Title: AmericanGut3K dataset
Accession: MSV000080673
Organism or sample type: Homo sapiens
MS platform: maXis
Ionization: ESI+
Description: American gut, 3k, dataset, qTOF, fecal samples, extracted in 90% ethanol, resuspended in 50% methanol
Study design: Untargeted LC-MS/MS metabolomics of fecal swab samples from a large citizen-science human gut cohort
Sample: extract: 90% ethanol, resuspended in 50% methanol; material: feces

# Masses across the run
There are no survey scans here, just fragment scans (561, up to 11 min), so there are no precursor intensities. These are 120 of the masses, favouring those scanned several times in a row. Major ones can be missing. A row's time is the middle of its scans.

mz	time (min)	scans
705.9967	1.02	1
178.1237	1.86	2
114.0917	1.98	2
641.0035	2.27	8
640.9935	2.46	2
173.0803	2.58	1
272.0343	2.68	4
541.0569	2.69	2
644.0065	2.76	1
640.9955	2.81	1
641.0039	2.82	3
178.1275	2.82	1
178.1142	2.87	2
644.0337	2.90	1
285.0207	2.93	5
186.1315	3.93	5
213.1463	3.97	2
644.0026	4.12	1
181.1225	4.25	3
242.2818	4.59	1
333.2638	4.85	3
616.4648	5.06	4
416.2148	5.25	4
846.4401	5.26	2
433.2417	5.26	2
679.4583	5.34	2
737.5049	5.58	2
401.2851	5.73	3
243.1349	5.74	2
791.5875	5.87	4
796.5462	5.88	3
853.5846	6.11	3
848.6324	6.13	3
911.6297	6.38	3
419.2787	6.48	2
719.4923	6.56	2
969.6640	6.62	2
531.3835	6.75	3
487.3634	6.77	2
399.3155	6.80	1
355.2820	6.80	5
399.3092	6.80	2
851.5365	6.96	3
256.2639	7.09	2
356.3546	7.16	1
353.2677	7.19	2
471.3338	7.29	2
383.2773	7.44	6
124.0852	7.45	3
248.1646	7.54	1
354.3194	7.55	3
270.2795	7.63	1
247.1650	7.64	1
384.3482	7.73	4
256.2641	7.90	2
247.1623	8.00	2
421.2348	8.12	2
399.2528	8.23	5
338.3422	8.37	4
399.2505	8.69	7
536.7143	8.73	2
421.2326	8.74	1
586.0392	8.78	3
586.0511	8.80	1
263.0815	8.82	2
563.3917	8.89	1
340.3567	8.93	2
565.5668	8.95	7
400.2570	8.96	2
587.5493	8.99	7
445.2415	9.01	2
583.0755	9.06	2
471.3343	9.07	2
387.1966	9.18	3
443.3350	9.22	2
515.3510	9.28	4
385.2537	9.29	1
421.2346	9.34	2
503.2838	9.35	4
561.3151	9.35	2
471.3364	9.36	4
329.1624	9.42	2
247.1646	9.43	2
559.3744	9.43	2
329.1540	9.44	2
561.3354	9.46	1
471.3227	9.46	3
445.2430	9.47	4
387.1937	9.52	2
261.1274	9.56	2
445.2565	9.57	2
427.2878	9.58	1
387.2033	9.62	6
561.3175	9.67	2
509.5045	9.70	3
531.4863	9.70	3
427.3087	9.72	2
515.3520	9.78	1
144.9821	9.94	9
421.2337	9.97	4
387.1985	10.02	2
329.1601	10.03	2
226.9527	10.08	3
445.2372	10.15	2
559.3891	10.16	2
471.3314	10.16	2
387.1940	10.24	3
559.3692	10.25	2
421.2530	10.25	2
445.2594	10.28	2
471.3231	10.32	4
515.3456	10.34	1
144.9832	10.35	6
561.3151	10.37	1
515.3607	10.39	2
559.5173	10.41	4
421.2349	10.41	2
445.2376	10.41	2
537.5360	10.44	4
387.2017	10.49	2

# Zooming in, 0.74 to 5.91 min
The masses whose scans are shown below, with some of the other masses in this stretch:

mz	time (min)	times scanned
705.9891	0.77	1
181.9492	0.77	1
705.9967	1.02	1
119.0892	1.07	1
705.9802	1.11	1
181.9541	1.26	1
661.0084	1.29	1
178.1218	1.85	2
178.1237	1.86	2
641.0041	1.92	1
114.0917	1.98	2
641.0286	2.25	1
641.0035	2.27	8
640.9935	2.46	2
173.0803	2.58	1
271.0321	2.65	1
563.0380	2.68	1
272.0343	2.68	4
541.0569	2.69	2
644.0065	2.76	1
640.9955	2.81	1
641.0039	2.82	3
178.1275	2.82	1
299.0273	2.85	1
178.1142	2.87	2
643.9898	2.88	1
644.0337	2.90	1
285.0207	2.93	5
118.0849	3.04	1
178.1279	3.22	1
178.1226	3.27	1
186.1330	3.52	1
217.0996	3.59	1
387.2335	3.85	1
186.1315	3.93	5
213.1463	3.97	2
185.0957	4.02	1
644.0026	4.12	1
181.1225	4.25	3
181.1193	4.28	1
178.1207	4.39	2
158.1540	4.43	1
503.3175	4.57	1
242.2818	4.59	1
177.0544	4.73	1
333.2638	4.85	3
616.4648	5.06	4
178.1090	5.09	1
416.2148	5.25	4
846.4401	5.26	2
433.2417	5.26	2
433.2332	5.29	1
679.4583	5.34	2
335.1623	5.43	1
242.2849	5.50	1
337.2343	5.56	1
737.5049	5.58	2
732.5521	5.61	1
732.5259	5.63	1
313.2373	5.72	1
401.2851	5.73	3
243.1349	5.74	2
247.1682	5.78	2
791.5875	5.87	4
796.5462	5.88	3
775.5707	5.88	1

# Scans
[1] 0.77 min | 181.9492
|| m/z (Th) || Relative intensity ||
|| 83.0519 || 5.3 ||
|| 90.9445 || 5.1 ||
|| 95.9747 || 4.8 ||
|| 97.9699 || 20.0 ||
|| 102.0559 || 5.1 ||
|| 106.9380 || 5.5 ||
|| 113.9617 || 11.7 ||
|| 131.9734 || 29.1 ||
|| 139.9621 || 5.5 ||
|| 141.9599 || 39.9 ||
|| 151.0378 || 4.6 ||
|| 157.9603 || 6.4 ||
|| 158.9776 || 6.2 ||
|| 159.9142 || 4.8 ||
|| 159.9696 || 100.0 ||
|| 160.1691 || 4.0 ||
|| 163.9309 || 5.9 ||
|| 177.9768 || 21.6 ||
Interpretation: Likely inorganic or metal-containing ion.

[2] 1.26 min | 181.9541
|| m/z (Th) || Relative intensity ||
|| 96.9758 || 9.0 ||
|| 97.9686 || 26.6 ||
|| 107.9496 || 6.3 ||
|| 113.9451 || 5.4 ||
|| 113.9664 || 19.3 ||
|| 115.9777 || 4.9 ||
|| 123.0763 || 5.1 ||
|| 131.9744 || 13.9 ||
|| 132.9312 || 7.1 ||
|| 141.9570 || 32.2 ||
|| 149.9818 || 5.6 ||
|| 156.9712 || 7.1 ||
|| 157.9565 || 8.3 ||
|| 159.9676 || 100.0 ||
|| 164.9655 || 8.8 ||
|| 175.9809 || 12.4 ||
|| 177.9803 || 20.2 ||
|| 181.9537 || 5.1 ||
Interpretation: Likely inorganic or metal-containing ion.

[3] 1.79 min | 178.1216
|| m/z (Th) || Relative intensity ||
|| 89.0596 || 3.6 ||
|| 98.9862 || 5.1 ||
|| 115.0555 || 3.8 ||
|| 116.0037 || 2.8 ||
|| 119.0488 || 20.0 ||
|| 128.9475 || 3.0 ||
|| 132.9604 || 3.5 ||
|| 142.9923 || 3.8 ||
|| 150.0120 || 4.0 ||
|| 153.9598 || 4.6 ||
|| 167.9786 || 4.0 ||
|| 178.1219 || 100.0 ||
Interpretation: Tentative composition C11H16NO+. A better scan would help confirm this.

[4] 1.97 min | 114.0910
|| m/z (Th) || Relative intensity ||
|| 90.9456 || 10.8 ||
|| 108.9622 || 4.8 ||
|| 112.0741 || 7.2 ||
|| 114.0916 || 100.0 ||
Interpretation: The ion is C6H12NO+. A better scan would help confirm this.

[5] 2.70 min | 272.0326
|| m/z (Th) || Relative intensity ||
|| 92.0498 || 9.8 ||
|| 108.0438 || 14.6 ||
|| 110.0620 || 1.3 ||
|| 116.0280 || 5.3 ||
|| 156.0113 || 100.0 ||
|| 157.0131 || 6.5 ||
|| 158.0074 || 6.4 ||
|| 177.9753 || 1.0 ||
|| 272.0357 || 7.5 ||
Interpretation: By mass alone: 92.0498 C6H6N+. Tentative formulas, best first: C9H10N3O5S+ 0.17. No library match.

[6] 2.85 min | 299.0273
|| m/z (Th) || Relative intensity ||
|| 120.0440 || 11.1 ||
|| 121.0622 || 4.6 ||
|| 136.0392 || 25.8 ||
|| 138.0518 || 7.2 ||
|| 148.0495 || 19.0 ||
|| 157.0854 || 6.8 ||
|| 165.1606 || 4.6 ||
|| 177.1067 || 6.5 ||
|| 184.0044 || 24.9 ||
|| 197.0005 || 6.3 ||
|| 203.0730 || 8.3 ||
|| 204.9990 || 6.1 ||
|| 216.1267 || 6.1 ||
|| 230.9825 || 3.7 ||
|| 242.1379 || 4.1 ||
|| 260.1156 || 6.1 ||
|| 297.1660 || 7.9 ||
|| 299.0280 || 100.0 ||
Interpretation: Tentative composition C10H11N4O3S2+.
Fragment ions:
- 299.0280 C10H11N4O3S2+ precursor
- 204.9990 C7H9O3S2+ (loss of C3H2N4)
- 197.0005 C7H5N2O3S+ (loss of C3H6N2S)
- 184.0044 C5H4N4O2S+•
- 148.0495 C7H6N3O+ (loss of C3H5NO2S2)
- 136.0392 C7H6NO2+ (loss of C3H5N3OS2)
- 121.0622 C6H7N3+•
- 120.0440 C7H6NO+ (loss of C3H5N3O2S2)
Candidates for C10H10N4O3S2 [M+H]+, with the chance of each:
- Cc1nnc(NS(=O)(=O)c2ccc(NC=O)cc2)s1 (in silico) 0.08
- 4-[(5-methyl-1,3,4-thiadiazol-2-yl)sulfamoyl]benzamide, Cc1nnc(NS(=O)(=O)c2ccc(C(N)=O)cc2)s1 0.04
- something else 0.88

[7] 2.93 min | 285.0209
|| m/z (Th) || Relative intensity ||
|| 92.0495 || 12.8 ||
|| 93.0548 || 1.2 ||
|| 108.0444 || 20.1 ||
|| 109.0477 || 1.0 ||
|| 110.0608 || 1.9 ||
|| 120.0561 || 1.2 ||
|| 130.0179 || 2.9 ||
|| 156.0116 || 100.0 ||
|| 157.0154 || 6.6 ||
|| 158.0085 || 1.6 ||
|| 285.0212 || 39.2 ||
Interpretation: Putatively Sulfachloropyridazine (C10H9ClN4O2S, [M+H]+): c1(Cl)ccc(NS(=O)(=O)c2ccc(N)cc2)nn1 Alternative with the same formula: Sulfaclozine (Nc1ccc(S(=O)(=O)Nc2cncc(Cl)n2)cc1). Belongs to Benzenoids > Benzene and substituted derivatives.
Fragment ions:
- 285.0212 C10H10ClN4O2S+ precursor
- 156.0116 C6H6NO2S+ (loss of C4H4ClN3)
- 110.0608 C6H8NO+ (loss of C4H2ClN3OS)
- 108.0444 C6H6NO+ (loss of C4H4ClN3OS)
- 92.0495 C6H6N+ (loss of C4H4ClN3O2S)

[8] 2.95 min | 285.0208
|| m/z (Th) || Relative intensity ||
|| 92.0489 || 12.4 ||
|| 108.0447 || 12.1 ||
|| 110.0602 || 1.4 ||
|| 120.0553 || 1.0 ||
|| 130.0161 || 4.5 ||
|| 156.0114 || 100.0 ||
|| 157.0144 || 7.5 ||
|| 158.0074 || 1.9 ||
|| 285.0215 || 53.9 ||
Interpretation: Sulfachloropyridazine, C10H9ClN4O2S, [M+H]+, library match (level 2). SMILES Nc1ccc(S(=O)(=O)Nc2ccc(Cl)nn2)cc1 Could also be Sulfaclozine (Nc1ccc(S(=O)(=O)Nc2cncc(Cl)n2)cc1). Compound class: Benzenoids / Benzene and substituted derivatives.
Fragment ions:
- 285.0215 C10H10ClN4O2S+ precursor
- 156.0114 C6H6NO2S+ (loss of C4H4ClN3)
- 130.0161 C4H5ClN3+ (loss of C6H5NO2S)
- 110.0602 C6H8NO+ (loss of C4H2ClN3OS)
- 108.0447 C6H6NO+ (loss of C4H4ClN3OS)
- 92.0489 C6H6N+ (loss of C4H4ClN3O2S)

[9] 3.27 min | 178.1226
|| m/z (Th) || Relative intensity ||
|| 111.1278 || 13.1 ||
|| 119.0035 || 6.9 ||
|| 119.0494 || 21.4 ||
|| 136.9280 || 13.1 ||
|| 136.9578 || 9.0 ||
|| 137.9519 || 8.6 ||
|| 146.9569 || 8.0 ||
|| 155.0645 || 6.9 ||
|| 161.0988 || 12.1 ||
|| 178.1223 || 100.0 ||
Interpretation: The ion is C11H16NO+.

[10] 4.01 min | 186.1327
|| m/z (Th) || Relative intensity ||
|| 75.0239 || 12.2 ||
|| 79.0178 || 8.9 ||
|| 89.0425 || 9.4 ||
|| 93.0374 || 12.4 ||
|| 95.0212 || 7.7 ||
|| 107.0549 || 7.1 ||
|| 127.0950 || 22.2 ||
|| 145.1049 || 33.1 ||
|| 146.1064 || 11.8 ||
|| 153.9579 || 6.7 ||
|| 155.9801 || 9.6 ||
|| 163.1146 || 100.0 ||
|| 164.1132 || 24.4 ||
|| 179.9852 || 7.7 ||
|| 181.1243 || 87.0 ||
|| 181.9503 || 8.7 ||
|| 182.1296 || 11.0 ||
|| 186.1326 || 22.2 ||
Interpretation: No formula scored well. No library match.

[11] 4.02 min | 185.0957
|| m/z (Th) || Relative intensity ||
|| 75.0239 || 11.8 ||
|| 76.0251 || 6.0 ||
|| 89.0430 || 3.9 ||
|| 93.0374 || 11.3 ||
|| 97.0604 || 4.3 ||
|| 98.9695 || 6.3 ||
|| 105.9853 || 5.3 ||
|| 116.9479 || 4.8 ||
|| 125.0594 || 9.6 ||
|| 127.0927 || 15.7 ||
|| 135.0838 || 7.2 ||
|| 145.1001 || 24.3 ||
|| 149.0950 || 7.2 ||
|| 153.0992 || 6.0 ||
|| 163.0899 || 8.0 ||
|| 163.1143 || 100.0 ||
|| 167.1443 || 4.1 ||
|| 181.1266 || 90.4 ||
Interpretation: Tentative composition C8H18NaOS+. This ion alone may not settle the call. Much of the strong signal is not assigned to this ion.

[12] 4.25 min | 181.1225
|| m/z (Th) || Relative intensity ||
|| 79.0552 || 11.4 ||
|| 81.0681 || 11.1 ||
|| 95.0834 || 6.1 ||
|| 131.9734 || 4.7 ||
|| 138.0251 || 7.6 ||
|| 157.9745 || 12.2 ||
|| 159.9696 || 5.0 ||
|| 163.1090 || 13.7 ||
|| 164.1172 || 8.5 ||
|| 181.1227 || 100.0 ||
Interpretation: The ion is C11H17O2+. A better scan would help confirm this.

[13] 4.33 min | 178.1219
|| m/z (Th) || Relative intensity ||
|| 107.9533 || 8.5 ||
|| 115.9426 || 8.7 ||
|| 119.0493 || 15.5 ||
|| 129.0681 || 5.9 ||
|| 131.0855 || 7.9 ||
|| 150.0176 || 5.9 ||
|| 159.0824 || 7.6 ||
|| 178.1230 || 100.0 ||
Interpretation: Tentative composition C11H16NO+.

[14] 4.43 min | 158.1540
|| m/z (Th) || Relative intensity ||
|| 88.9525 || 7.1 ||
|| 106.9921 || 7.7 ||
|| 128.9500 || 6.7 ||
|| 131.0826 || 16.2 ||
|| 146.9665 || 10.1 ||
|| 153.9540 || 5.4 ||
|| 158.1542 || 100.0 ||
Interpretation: Tentative composition C9H20NO+.

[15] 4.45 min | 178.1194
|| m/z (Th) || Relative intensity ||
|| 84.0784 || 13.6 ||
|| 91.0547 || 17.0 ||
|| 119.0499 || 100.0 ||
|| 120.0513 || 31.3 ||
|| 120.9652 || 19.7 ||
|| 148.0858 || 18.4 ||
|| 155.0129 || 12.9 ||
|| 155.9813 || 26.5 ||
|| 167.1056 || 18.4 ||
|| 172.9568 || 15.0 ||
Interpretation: By mass alone: 148.0858 C8H10N3+. No formula scored well. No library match.

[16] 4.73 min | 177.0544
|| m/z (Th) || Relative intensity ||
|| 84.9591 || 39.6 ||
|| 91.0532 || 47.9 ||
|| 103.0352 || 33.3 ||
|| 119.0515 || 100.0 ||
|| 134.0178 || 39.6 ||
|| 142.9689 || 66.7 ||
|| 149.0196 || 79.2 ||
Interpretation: The ion is C10H9O3+. A better scan would help confirm this. Much of the strong signal is not assigned to this ion.

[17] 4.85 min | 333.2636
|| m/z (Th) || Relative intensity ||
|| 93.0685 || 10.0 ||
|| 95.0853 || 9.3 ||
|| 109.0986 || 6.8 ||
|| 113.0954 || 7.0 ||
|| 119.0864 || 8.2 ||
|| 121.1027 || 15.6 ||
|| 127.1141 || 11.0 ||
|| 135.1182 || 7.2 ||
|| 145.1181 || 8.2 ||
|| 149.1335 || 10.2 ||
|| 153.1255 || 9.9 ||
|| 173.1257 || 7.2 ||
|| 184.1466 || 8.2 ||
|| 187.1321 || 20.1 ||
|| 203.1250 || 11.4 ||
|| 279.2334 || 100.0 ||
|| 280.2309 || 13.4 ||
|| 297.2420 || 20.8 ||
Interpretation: The ion is C18H37O5+. A better scan would help confirm this.

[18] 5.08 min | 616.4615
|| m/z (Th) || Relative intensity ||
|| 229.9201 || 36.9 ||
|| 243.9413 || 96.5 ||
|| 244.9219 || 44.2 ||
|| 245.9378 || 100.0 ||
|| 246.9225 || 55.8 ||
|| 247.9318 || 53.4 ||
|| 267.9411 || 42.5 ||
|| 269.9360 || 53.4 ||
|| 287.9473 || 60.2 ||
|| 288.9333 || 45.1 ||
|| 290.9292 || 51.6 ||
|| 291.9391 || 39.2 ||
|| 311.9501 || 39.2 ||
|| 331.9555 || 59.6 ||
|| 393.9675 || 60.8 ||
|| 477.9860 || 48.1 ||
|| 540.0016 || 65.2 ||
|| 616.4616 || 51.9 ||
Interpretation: Tentative composition C30H66NO11+. A better scan would help confirm this. Much of the strong signal is not assigned to this ion.

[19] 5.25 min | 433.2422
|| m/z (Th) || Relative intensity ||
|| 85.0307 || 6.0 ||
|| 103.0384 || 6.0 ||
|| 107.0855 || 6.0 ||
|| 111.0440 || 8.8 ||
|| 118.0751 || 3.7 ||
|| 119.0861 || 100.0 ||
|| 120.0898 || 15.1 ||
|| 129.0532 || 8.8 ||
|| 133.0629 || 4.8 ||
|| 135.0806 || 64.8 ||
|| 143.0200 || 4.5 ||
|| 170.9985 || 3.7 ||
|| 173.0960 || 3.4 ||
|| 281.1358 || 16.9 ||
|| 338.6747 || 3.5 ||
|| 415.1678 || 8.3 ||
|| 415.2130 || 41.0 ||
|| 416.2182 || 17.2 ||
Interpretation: By mass alone: 135.0806 C9H11O+, 119.0861 C9H11+, 107.0855 C8H11+, 103.0384 C4H7O3+. No formula scored well. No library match.

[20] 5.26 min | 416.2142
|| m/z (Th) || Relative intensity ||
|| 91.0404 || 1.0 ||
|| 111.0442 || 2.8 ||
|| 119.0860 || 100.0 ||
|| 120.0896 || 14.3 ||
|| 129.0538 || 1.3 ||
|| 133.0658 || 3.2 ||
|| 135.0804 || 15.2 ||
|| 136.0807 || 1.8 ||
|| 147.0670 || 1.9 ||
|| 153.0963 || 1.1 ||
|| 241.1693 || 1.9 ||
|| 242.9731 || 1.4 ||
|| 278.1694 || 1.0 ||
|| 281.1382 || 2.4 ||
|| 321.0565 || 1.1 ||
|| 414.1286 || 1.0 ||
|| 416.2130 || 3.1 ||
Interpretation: Tentative composition C17H30N5O7+. The call may need more than this one scan.
Fragment ions:
- 416.2130 C17H30N5O7+ precursor
- 135.0804 C9H11O+
- 119.0860 C9H11+

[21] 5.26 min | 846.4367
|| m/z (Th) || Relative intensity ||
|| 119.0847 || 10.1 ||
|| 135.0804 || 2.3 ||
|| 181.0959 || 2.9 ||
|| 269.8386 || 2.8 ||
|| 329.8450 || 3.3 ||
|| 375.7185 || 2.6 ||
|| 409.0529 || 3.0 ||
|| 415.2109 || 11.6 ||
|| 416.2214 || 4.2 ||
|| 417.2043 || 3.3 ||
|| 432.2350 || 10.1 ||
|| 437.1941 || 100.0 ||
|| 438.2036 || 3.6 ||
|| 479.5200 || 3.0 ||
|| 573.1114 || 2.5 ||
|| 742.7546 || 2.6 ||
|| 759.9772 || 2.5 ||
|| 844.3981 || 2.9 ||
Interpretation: Tentative composition C48H64NO12+. This ion alone may not settle the call.
Fragment ions:
- 437.1941 C26H29O6+
- 416.2214 C27H30NO3+
- 415.2109 C24H31O6+
- 119.0847 C9H11+

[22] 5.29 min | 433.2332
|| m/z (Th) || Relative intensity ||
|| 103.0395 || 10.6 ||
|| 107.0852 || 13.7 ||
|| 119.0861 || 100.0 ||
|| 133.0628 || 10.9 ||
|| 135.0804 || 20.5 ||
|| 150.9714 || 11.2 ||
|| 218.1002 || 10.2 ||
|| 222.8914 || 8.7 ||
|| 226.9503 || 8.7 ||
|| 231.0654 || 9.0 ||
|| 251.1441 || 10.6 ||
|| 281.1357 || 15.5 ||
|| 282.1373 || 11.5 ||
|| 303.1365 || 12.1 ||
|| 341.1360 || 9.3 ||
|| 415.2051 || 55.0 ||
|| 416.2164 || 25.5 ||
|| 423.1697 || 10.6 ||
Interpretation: By mass alone: 119.0861 C9H11+, 107.0852 C8H11+, 103.0395 C4H7O3+. No formula scored well. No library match.

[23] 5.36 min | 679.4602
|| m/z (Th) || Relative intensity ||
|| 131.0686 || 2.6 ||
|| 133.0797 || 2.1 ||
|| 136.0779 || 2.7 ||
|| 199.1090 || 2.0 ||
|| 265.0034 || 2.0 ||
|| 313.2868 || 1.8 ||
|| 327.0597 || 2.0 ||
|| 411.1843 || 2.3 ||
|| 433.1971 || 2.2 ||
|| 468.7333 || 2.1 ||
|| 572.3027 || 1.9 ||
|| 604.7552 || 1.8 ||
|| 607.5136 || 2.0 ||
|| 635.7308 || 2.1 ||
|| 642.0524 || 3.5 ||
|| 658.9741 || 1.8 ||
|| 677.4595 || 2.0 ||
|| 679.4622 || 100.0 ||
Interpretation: Tentative composition C33H68NaO12+. This ion alone may not settle the call.

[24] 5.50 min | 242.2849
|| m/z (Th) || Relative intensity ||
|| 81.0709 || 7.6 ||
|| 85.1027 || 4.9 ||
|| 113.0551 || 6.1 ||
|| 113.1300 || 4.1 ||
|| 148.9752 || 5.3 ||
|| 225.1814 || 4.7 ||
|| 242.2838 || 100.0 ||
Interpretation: The ion is C16H36N+. A better scan would help confirm this.

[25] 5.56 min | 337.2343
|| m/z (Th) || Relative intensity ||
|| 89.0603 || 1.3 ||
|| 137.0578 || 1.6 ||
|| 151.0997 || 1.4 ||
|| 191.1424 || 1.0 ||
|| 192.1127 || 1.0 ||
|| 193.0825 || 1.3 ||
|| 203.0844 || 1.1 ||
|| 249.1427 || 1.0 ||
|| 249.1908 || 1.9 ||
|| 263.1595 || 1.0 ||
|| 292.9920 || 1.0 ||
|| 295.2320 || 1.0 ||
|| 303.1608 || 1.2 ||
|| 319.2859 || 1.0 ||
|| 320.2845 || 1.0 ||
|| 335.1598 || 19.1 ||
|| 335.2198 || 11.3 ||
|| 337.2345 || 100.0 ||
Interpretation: Tentative composition C18H34NaO4+. A better scan would help confirm this.

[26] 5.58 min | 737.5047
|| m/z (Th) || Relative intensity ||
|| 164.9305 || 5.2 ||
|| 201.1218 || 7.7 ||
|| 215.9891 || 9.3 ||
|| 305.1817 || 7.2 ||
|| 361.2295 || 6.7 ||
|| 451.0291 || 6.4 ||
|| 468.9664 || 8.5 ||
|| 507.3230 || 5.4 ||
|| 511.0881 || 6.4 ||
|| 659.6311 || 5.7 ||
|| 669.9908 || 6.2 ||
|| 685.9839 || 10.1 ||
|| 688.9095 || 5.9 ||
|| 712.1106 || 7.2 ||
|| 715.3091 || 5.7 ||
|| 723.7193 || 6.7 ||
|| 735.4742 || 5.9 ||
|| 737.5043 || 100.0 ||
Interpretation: Tentative composition C36H74NaO13+. This ion alone may not settle the call.

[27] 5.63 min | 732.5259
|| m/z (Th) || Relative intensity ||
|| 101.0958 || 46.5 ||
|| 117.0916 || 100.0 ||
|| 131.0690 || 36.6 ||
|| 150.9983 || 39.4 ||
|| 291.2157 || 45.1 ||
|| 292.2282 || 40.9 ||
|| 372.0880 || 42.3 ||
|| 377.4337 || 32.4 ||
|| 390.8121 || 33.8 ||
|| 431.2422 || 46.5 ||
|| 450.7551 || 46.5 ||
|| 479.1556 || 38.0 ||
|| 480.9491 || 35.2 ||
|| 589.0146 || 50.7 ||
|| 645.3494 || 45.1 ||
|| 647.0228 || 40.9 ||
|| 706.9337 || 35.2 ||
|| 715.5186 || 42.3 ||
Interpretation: By mass alone: 117.0916 C6H13O2+. No formula scored well. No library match.

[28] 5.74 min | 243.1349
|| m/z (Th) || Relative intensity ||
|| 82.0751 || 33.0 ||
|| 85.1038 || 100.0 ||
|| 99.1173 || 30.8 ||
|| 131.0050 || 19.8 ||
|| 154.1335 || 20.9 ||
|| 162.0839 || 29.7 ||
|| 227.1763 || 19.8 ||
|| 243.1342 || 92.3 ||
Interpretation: Tentative composition C14H20NaO2+. A better scan would help confirm this.

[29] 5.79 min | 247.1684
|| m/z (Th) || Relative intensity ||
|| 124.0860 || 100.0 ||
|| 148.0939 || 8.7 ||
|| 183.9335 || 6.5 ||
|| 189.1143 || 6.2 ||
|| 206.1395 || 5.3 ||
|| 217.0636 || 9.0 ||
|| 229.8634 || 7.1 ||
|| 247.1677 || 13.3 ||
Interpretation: Tentative composition C16H23O2+. A better scan would help confirm this. Much of the strong signal is not assigned to this ion.

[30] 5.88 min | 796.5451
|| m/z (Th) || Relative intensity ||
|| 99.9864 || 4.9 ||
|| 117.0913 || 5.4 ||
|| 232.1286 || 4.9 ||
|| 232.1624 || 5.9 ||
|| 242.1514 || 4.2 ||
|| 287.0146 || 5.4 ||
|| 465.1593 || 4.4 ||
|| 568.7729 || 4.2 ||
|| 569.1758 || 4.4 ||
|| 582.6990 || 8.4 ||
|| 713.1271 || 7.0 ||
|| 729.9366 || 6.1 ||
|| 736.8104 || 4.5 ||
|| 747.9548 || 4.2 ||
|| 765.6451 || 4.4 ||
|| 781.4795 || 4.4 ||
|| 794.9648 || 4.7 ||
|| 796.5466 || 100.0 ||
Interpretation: Tentative composition C42H80NNaO9P+. This ion alone may not settle the call.

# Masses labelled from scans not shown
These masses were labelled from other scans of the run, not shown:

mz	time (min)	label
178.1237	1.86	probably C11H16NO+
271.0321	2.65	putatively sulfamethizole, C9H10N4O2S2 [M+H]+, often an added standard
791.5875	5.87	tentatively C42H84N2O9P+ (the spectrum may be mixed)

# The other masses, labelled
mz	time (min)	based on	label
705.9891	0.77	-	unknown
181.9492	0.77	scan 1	probably an inorganic or metal-containing ion
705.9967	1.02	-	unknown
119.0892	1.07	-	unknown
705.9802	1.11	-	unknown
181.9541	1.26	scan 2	probably an inorganic or metal-containing ion
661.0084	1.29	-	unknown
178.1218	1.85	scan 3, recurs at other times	tentatively C11H16NO+ (perhaps background, or a peak's tail)
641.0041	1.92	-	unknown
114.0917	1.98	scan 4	probably C6H12NO+
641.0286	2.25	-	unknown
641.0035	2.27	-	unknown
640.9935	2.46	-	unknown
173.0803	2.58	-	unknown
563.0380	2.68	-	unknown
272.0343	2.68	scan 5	unknown
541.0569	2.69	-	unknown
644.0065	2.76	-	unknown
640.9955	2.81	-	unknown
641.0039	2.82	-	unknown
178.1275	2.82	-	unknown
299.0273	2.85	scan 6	tentatively C10H11N4O3S2+
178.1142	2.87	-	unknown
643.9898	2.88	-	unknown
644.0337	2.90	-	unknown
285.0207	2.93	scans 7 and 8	putatively Sulfachloropyridazine or an isomer, C10H9ClN4O2S [M+H]+, often an added standard
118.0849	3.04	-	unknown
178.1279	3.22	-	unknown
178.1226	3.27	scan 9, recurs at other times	probably C11H16NO+ (perhaps background, or a peak's tail)
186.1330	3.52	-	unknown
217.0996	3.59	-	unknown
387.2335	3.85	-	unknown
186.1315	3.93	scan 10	unknown
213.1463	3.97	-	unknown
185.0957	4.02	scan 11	tentatively C8H18NaOS+ (the spectrum may be mixed)
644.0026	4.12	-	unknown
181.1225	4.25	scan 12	probably C11H17O2+
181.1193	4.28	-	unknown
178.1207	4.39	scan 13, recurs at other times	tentatively C11H16NO+ (perhaps background, or a peak's tail)
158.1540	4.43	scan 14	tentatively C9H20NO+
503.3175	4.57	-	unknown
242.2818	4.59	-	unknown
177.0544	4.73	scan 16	probably C10H9O3+ (the spectrum may be mixed)
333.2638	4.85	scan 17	probably C18H37O5+
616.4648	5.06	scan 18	tentatively C30H66NO11+ (the spectrum may be mixed)
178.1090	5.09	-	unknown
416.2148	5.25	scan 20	tentatively C17H30N5O7+
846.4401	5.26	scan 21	tentatively C48H64NO12+
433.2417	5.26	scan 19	unknown
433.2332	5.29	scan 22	unknown
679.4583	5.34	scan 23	tentatively C33H68NaO12+
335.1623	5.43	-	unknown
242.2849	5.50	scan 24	probably C16H36N+
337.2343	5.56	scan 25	tentatively C18H34NaO4+
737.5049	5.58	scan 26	tentatively C36H74NaO13+
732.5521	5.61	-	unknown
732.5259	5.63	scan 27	unknown
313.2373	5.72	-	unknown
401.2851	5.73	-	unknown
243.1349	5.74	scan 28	tentatively C14H20NaO2+
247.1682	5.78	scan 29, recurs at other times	tentatively C16H23O2+ (the spectrum may be mixed) (perhaps background, or a peak's tail)
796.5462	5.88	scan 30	tentatively C42H80NNaO9P+
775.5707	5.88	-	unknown